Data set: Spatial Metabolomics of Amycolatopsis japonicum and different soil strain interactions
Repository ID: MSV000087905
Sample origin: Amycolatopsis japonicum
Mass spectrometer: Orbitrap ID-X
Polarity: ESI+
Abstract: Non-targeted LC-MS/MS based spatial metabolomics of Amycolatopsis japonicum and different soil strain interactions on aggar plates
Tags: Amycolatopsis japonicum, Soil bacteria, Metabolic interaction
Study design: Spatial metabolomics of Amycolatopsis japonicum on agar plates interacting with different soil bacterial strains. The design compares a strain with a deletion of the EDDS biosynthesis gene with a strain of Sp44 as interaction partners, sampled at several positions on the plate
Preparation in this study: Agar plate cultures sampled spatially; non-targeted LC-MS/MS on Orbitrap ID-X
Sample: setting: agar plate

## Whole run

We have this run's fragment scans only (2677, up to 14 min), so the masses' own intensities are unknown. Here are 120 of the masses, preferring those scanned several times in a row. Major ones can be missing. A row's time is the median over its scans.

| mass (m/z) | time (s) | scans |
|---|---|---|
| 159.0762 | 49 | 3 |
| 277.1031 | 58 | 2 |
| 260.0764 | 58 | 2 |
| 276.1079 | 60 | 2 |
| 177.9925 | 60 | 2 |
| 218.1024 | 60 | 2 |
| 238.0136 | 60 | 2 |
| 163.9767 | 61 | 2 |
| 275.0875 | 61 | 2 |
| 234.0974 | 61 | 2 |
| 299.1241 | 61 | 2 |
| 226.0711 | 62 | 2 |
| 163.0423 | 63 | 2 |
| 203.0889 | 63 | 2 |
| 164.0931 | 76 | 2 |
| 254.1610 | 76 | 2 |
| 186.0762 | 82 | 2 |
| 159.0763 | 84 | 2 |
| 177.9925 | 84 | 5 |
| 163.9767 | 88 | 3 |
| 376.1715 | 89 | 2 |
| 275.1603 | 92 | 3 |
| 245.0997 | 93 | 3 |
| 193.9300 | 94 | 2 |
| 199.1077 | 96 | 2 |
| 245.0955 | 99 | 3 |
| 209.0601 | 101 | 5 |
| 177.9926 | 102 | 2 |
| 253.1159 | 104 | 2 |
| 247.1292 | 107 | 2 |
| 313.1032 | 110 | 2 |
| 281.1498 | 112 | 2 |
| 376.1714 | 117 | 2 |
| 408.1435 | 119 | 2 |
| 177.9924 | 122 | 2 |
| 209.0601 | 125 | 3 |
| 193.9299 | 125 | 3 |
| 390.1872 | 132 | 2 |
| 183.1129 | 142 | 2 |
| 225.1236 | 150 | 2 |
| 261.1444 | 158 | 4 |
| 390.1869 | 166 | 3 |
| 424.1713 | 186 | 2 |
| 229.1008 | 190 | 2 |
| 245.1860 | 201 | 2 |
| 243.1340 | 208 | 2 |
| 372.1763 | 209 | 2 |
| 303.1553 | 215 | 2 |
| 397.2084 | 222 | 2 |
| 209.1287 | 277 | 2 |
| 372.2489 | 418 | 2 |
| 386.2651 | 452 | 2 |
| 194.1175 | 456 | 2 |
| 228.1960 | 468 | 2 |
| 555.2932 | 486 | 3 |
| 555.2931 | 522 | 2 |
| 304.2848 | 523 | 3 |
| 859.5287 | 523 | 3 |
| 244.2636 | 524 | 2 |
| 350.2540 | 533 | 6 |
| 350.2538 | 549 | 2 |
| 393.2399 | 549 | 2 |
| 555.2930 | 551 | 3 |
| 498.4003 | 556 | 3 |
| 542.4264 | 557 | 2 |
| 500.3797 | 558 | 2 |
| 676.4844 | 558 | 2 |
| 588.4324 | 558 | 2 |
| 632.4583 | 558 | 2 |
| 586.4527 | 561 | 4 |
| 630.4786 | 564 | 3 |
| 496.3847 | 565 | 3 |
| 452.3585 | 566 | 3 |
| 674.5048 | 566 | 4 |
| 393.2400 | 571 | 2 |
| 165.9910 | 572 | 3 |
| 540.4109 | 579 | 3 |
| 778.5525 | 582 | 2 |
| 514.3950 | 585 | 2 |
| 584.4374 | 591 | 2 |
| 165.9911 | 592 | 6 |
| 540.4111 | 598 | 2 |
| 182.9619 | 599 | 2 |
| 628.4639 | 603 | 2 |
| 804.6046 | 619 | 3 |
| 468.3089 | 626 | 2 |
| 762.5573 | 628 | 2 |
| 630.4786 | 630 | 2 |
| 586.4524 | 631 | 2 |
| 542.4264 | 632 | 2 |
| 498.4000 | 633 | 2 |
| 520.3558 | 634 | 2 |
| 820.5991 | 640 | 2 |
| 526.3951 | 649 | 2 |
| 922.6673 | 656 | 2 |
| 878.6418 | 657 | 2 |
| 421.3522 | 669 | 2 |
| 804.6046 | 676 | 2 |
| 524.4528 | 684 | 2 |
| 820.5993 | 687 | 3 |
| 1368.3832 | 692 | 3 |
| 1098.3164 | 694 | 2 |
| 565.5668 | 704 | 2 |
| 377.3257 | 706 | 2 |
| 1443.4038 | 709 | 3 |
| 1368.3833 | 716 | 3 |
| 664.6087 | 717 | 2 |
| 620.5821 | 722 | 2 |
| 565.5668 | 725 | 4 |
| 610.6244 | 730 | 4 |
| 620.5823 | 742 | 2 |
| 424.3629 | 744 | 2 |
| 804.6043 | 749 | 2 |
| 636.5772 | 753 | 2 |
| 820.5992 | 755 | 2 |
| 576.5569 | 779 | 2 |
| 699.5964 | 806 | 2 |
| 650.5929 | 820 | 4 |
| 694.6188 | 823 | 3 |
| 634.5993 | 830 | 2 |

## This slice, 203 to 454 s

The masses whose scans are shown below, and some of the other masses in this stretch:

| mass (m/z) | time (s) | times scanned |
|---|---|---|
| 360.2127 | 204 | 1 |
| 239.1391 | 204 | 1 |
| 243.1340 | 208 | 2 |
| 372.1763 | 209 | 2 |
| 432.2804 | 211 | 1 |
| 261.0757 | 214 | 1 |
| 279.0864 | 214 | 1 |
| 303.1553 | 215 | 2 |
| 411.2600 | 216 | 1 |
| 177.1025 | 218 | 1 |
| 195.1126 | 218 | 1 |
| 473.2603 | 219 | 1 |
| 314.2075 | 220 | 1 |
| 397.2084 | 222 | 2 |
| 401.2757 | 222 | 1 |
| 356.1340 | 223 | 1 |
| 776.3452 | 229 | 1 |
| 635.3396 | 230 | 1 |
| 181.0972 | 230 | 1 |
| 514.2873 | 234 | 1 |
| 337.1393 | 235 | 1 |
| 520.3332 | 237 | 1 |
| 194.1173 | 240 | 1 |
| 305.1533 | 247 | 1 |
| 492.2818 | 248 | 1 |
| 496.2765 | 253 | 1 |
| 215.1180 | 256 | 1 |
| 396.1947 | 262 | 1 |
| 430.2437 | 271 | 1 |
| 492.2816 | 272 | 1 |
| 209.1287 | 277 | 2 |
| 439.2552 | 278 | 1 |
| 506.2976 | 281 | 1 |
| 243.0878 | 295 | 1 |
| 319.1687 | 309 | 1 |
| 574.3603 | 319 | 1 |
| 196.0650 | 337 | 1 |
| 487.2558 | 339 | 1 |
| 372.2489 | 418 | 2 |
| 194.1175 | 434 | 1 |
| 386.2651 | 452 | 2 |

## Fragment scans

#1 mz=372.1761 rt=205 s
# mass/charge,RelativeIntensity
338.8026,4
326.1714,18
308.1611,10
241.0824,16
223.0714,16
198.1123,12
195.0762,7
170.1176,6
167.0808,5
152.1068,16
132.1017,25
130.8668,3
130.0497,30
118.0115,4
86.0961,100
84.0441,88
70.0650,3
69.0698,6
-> Ion formula C16H26N3O7+; adduct and structure open.
Peak assignments:
326.1714: C15H24N3O5+ (loss of CH2O2)
241.0824: C10H13N2O5+
223.0714: C10H11N2O4+
198.1123: C10H16NO3+
195.0762: C9H11N2O3+
170.1176: C9H16NO2+
167.0808: C8H11N2O2+
152.1068: C9H14NO+
132.1017: C6H14NO2+
130.0497: C5H8NO3+
86.0961: C5H12N+
84.0441: C4H6NO+
69.0698: C5H9+

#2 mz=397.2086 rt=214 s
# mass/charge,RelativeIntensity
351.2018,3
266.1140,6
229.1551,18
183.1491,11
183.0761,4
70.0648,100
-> C18H29N4O6+; most likely C18H28N4O6 as [M+H]+. No structure assigned.
Peak assignments:
229.1551: C11H21N2O3+
183.1491: C10H19N2O+
70.0648: C4H8N+
Ranked candidates for C18H28N4O6 [M+H]+:
CCC(C)C(NC(=O)C1CCCN1C(=O)CNC(=O)C1CCC(=O)N1)C(=O)O (in silico) 11%
CC(C)CC(NC(=O)C1CCCN1C(=O)CNC(=O)C1CCC(=O)N1)C(=O)O (in silico) 3%
other 86%

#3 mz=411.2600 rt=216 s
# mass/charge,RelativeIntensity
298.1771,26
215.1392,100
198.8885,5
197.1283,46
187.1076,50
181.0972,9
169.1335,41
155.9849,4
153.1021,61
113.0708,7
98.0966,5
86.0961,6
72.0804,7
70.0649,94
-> C20H35N4O5+; most likely C20H34N4O5 as [M+H]+. No structure assigned. Likely class: Polypeptides.
Peak assignments:
298.1771: C16H26O5+•
215.1392: C10H19N2O3+
197.1283: C10H17N2O2+
187.1076: C8H15N2O3+
181.0972: C9H13N2O2+
169.1335: C9H17N2O+
153.1021: C8H13N2O+
113.0708: C5H9N2O+
98.0966: C6H12N+
86.0961: C5H12N+
72.0804: C4H10N+
70.0649: C4H8N+

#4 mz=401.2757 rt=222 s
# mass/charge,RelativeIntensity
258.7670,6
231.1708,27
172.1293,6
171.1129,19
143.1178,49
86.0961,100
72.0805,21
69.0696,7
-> C19H37N4O5+; most likely C19H36N4O5 as [M+H]+. No structure assigned.
Peak assignments:
231.1708: C11H23N2O3+
171.1129: C8H15N2O2+
143.1178: C7H15N2O+
86.0961: C5H12N+
72.0805: C4H10N+
69.0696: C5H9+

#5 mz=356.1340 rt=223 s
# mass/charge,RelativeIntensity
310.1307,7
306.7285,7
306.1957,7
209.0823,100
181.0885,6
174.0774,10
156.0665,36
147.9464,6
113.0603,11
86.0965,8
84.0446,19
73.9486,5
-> C16H22NO8+; most likely C16H21NO8 as [M+H]+. No structure assigned. A better scan would help confirm this.
Peak assignments:
209.0823: C14H11NO+•
113.0603: C6H9O2+
86.0965: C5H12N+
84.0446: C4H6NO+

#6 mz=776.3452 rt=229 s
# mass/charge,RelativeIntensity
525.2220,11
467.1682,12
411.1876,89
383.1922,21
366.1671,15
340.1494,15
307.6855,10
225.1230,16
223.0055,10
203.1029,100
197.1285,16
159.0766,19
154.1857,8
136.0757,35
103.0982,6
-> C35H50N7O13+; most likely C35H49N7O13 as [M+H]+. No structure assigned.
Peak assignments:
525.2220: C28H33N2O8+
467.1682: C26H27O8+
411.1876: C18H27N4O7+
383.1922: C17H27N4O6+
366.1671: C18H20N7O2+
340.1494: C15H22N3O6+
225.1230: C11H17N2O3+
197.1285: C10H17N2O2+
159.0766: C6H11N2O3+
136.0757: C8H10NO+
Ranked candidates for C35H49N7O13 [M+H]+:
CC(C)CC(NC(=O)C1CCC(=O)N1)C(=O)NC(CC(=O)O)C(=O)NC(C)C(=O)NC(Cc1ccc(O)cc1)C(=O)N1CCCC1C(=O)NC(CO)C(=O)O (in silico) 10%
other 90%

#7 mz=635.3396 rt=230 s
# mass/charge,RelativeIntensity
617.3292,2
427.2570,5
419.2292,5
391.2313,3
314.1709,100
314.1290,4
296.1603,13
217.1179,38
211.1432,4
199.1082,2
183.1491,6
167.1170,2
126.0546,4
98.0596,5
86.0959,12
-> C30H47N6O9+; most likely C30H46N6O9 as [M+H]+. No structure assigned. Likely class: Polypeptides.
Peak assignments:
314.1709: C14H24N3O5+
296.1603: C14H22N3O4+
217.1179: C9H17N2O4+
211.1432: C11H19N2O2+
183.1491: C10H19N2O+
98.0596: C5H8NO+
86.0959: C5H12N+
Ranked candidates for C30H46N6O9 [M+H]+:
CC(C)CC(NC(=O)C1CCCN1C(=O)C1CCC(=O)N1)C(=O)N1CCCC1C(=O)N1CCCC1C(=O)NC(C(=O)O)C(C)O (in silico) 13%
CCC(C)C(NC(=O)C1CCCN1C(=O)C1CCC(=O)N1)C(=O)N1CCCC1C(=O)N1CCCC1C(=O)NC(C(=O)O)C(C)O (in silico) 3%
other 84%

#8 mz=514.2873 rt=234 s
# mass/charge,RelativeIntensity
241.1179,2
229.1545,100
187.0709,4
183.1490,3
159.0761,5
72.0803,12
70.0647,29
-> Ion formula C23H40N5O8+; adduct and structure open.
Peak assignments:
229.1545: C11H21N2O3+
159.0761: C6H11N2O3+
72.0803: C4H10N+
70.0647: C4H8N+

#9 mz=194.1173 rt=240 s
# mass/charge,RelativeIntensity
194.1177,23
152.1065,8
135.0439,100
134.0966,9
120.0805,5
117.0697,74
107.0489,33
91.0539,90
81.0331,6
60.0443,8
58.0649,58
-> C11H16NO2+; most likely C11H15NO2 as [M+H]+. No structure assigned.
Peak assignments:
194.1177: C11H16NO2+ (precursor)
152.1065: C9H14NO+ (loss of C2H2O)
135.0439: C8H7O2+ (loss of C3H9N)
134.0966: C9H12N+ (loss of C2H4O2)
120.0805: C8H10N+ (loss of C3H6O2)
117.0697: C9H9+ (loss of C2H7NO2)
107.0489: C7H7O+ (loss of C4H9NO)
91.0539: C7H7+
81.0331: C5H5O+
60.0443: C2H6NO+
58.0649: C3H8N+
Ranked candidates for C11H15NO2 [M+H]+:
(2-amino-3-phenylpropyl) acetate, CC(=O)OCC(N)Cc1ccccc1 (in silico) 14%
other 86%

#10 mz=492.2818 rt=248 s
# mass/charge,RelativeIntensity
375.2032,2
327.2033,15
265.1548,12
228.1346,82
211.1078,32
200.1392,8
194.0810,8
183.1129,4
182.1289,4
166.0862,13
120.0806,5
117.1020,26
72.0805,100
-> C24H38N5O6+; most likely C24H37N5O6 as [M+H]+. No structure assigned. Likely class: Polypeptides.
Peak assignments:
327.2033: C17H29NO5+•
265.1548: C14H21N2O3+
228.1346: C10H18N3O3+
211.1078: C10H15N2O3+
200.1392: C9H18N3O2+
194.0810: C10H12NO3+
166.0862: C9H12NO2+
120.0806: C8H10N+
117.1020: C5H13N2O+
72.0805: C4H10N+
Ranked candidates for C24H37N5O6 [M+H]+:
CC(C)C(N)C(=O)NC(CCC(N)=O)C(=O)NC(C(=O)NC(Cc1ccccc1)C(=O)O)C(C)C (in silico) 15%
other 85%

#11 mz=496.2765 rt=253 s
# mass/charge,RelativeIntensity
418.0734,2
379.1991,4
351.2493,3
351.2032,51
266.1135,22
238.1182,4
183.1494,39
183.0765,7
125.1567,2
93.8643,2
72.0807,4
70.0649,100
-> C23H38N5O7+; most likely C23H37N5O7 as [M+H]+. No structure assigned.
Peak assignments:
351.2032: C19H29NO5+•
266.1135: C12H16N3O4+
183.1494: C10H19N2O+
183.0765: C8H11N2O3+
70.0649: C4H8N+
Ranked candidates for C23H37N5O7 [M+H]+:
CCC(C)C(NC(=O)C1CCCN1C(=O)CNC(=O)C1CCC(=O)N1)C(=O)NC(C(=O)O)C(C)C (in silico) 8%
CC(C)CC(NC(=O)C1CCCN1C(=O)CNC(=O)C1CCC(=O)N1)C(=O)NC(C(=O)O)C(C)C (in silico) 6%
other 86%

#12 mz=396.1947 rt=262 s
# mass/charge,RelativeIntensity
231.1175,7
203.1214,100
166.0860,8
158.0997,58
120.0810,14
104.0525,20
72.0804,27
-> Likely Met-Val-Phe, CSCCC(N)C(=O)NC(C(=O)NC(Cc1ccccc1)C(=O)O)C(C)C or a close isomer (C19H29N3O4S, [M+H]+).
Peak assignments:
203.1214: C9H19N2OS+
166.0860: C9H12NO2+
158.0997: C8H16NS+
120.0810: C8H10N+
104.0525: C4H10NS+
72.0804: C4H10N+

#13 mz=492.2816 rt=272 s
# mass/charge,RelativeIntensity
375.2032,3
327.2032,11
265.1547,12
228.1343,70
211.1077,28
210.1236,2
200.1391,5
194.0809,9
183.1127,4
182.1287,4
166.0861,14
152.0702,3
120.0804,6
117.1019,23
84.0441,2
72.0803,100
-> C24H38N5O6+; most likely C24H37N5O6 as [M+H]+. No structure assigned. Likely class: Polypeptides.
Peak assignments:
327.2032: C17H29NO5+•
265.1547: C14H21N2O3+
228.1343: C10H18N3O3+
211.1077: C10H15N2O3+
200.1391: C9H18N3O2+
194.0809: C10H12NO3+
183.1127: C9H15N2O2+
166.0861: C9H12NO2+
120.0804: C8H10N+
117.1019: C5H13N2O+
72.0803: C4H10N+
Ranked candidates for C24H37N5O6 [M+H]+:
CC(C)C(N)C(=O)NC(CCC(N)=O)C(=O)NC(C(=O)NC(Cc1ccccc1)C(=O)O)C(C)C (in silico) 15%
other 85%

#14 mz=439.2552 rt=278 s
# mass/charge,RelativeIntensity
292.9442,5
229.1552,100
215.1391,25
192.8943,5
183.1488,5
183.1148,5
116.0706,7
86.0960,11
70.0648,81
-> C21H35N4O6+; most likely C21H34N4O6 as [M+H]+. No structure assigned.
Peak assignments:
229.1552: C11H21N2O3+
215.1391: C10H19N2O3+
183.1488: C10H19N2O+
116.0706: C5H10NO2+
86.0960: C5H12N+
70.0648: C4H8N+

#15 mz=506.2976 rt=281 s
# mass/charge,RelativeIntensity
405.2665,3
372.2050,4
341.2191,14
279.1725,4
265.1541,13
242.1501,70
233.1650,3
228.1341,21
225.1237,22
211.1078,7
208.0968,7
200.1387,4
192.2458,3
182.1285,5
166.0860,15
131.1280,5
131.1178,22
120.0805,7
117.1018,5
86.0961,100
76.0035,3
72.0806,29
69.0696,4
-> C25H40N5O6+; most likely C25H39N5O6 as [M+H]+. No structure assigned.
Peak assignments:
341.2191: C18H31NO5+•
265.1541: C14H21N2O3+
242.1501: C11H20N3O3+
228.1341: C10H18N3O3+
225.1237: C11H17N2O3+
211.1078: C10H15N2O3+
208.0968: C11H14NO3+
200.1387: C9H18N3O2+
182.1285: C9H16N3O+
166.0860: C9H12NO2+
131.1280: C5H15N4+
131.1178: C6H15N2O+
120.0805: C8H10N+
117.1018: C5H13N2O+
86.0961: C5H12N+
72.0806: C4H10N+
69.0696: C5H9+
Ranked candidates for C25H39N5O6 [M+H]+:
CCC(C)C(N)C(=O)NC(CCC(N)=O)C(=O)NC(C(=O)NC(Cc1ccccc1)C(=O)O)C(C)C (in silico) 16%
CC(C)CC(N)C(=O)NC(CCC(N)=O)C(=O)NC(C(=O)NC(Cc1ccccc1)C(=O)O)C(C)C (in silico) 3%
other 81%

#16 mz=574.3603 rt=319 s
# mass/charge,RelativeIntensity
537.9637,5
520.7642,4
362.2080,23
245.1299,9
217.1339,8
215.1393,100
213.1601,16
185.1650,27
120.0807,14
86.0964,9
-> C30H48N5O6+; most likely C30H47N5O6 as [M+H]+. No structure assigned.
Peak assignments:
362.2080: C21H30O5+•
217.1339: C13H17N2O+
215.1393: C10H19N2O3+
213.1601: C11H21N2O2+
185.1650: C10H21N2O+
120.0807: C8H10N+
86.0964: C5H12N+

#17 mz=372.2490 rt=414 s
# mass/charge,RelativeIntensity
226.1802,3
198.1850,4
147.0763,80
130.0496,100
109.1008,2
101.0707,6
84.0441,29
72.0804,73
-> C18H34N3O5+; most likely C18H33N3O5 as [M+H]+. No structure assigned.
Peak assignments:
198.1850: C12H24NO+
147.0763: C5H11N2O3+
130.0496: C5H8NO3+
101.0707: C4H9N2O+
84.0441: C4H6NO+
72.0804: C4H10N+
Ranked candidates for C18H33N3O5 [M+H]+:
CCCCCCCC(=O)NC(C(=O)NC(CCC(N)=O)C(=O)O)C(C)C (in silico) 6%
CCCCCCCC(=O)NC(CCC(N)=O)C(=O)NC(C(=O)O)C(C)C (in silico) 6%
other 88%

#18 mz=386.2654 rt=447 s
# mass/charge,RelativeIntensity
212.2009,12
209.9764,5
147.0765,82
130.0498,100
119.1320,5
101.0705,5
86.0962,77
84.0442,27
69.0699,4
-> C19H36N3O5+; most likely C19H35N3O5 as [M+H]+. No structure assigned. Likely class: Carboxylic acids and derivatives.
Peak assignments:
212.2009: C13H26NO+
147.0765: C5H11N2O3+
130.0498: C5H8NO3+
101.0705: C4H9N2O+
86.0962: C5H12N+
84.0442: C4H6NO+
69.0699: C5H9+
Ranked candidates for C19H35N3O5 [M+H]+:
CCCCCCCCCCCC(=O)NCC(=O)NC(CCC(N)=O)C(=O)O 6%
CCCCCCCC(=O)NC(CC(C)C)C(=O)NC(CCC(N)=O)C(=O)O (in silico) 3%
CCCCCCCC(=O)NC(C(=O)NC(CCC(N)=O)C(=O)O)C(C)CC (in silico) 3%
other 88%

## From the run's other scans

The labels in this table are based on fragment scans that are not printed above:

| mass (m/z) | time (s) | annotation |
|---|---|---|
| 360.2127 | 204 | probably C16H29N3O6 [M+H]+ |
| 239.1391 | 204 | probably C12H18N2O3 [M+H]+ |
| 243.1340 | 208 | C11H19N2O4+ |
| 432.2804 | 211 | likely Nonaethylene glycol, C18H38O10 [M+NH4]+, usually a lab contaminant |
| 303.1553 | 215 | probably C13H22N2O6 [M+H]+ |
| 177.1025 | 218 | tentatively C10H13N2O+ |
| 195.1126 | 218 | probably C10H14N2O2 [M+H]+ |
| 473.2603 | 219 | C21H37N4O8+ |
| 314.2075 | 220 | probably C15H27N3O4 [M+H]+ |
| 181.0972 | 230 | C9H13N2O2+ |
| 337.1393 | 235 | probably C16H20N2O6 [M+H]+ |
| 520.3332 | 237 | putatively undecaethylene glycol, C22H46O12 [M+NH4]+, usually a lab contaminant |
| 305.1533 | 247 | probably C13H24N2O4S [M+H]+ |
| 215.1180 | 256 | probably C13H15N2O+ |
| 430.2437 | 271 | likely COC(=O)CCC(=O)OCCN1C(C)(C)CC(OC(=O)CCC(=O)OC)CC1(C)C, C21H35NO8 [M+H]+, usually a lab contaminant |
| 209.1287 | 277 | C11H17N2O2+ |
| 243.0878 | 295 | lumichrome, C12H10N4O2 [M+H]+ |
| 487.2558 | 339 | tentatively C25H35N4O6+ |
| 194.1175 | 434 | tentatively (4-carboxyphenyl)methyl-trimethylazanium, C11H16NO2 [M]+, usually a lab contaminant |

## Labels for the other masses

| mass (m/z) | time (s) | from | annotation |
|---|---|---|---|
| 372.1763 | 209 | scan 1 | C16H26N3O7+ |
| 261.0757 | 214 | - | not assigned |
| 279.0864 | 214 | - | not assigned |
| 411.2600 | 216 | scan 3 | probably C20H34N4O5 [M+H]+ |
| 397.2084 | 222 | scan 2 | probably C18H28N4O6 [M+H]+ |
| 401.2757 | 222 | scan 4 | probably C19H36N4O5 [M+H]+ |
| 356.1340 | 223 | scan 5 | probably C16H21NO8 [M+H]+ |
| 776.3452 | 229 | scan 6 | probably C35H49N7O13 [M+H]+ |
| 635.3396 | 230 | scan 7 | probably C30H46N6O9 [M+H]+ |
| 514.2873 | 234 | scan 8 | C23H40N5O8+ |
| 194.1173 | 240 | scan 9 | probably C11H15NO2 [M+H]+ |
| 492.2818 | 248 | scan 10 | probably C24H37N5O6 [M+H]+ |
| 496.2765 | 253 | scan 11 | probably C23H37N5O7 [M+H]+ |
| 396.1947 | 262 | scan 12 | likely Met-Val-Phe or an isomer, C19H29N3O4S [M+H]+ |
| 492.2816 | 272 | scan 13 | probably C24H37N5O6 [M+H]+ |
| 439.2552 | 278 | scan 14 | probably C21H34N4O6 [M+H]+ |
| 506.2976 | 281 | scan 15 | probably C25H39N5O6 [M+H]+ |
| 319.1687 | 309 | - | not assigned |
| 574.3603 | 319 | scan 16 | probably C30H47N5O6 [M+H]+ |
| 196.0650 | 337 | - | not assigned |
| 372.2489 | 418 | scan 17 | probably C18H33N3O5 [M+H]+ |
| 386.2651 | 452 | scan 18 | probably C19H35N3O5 [M+H]+ |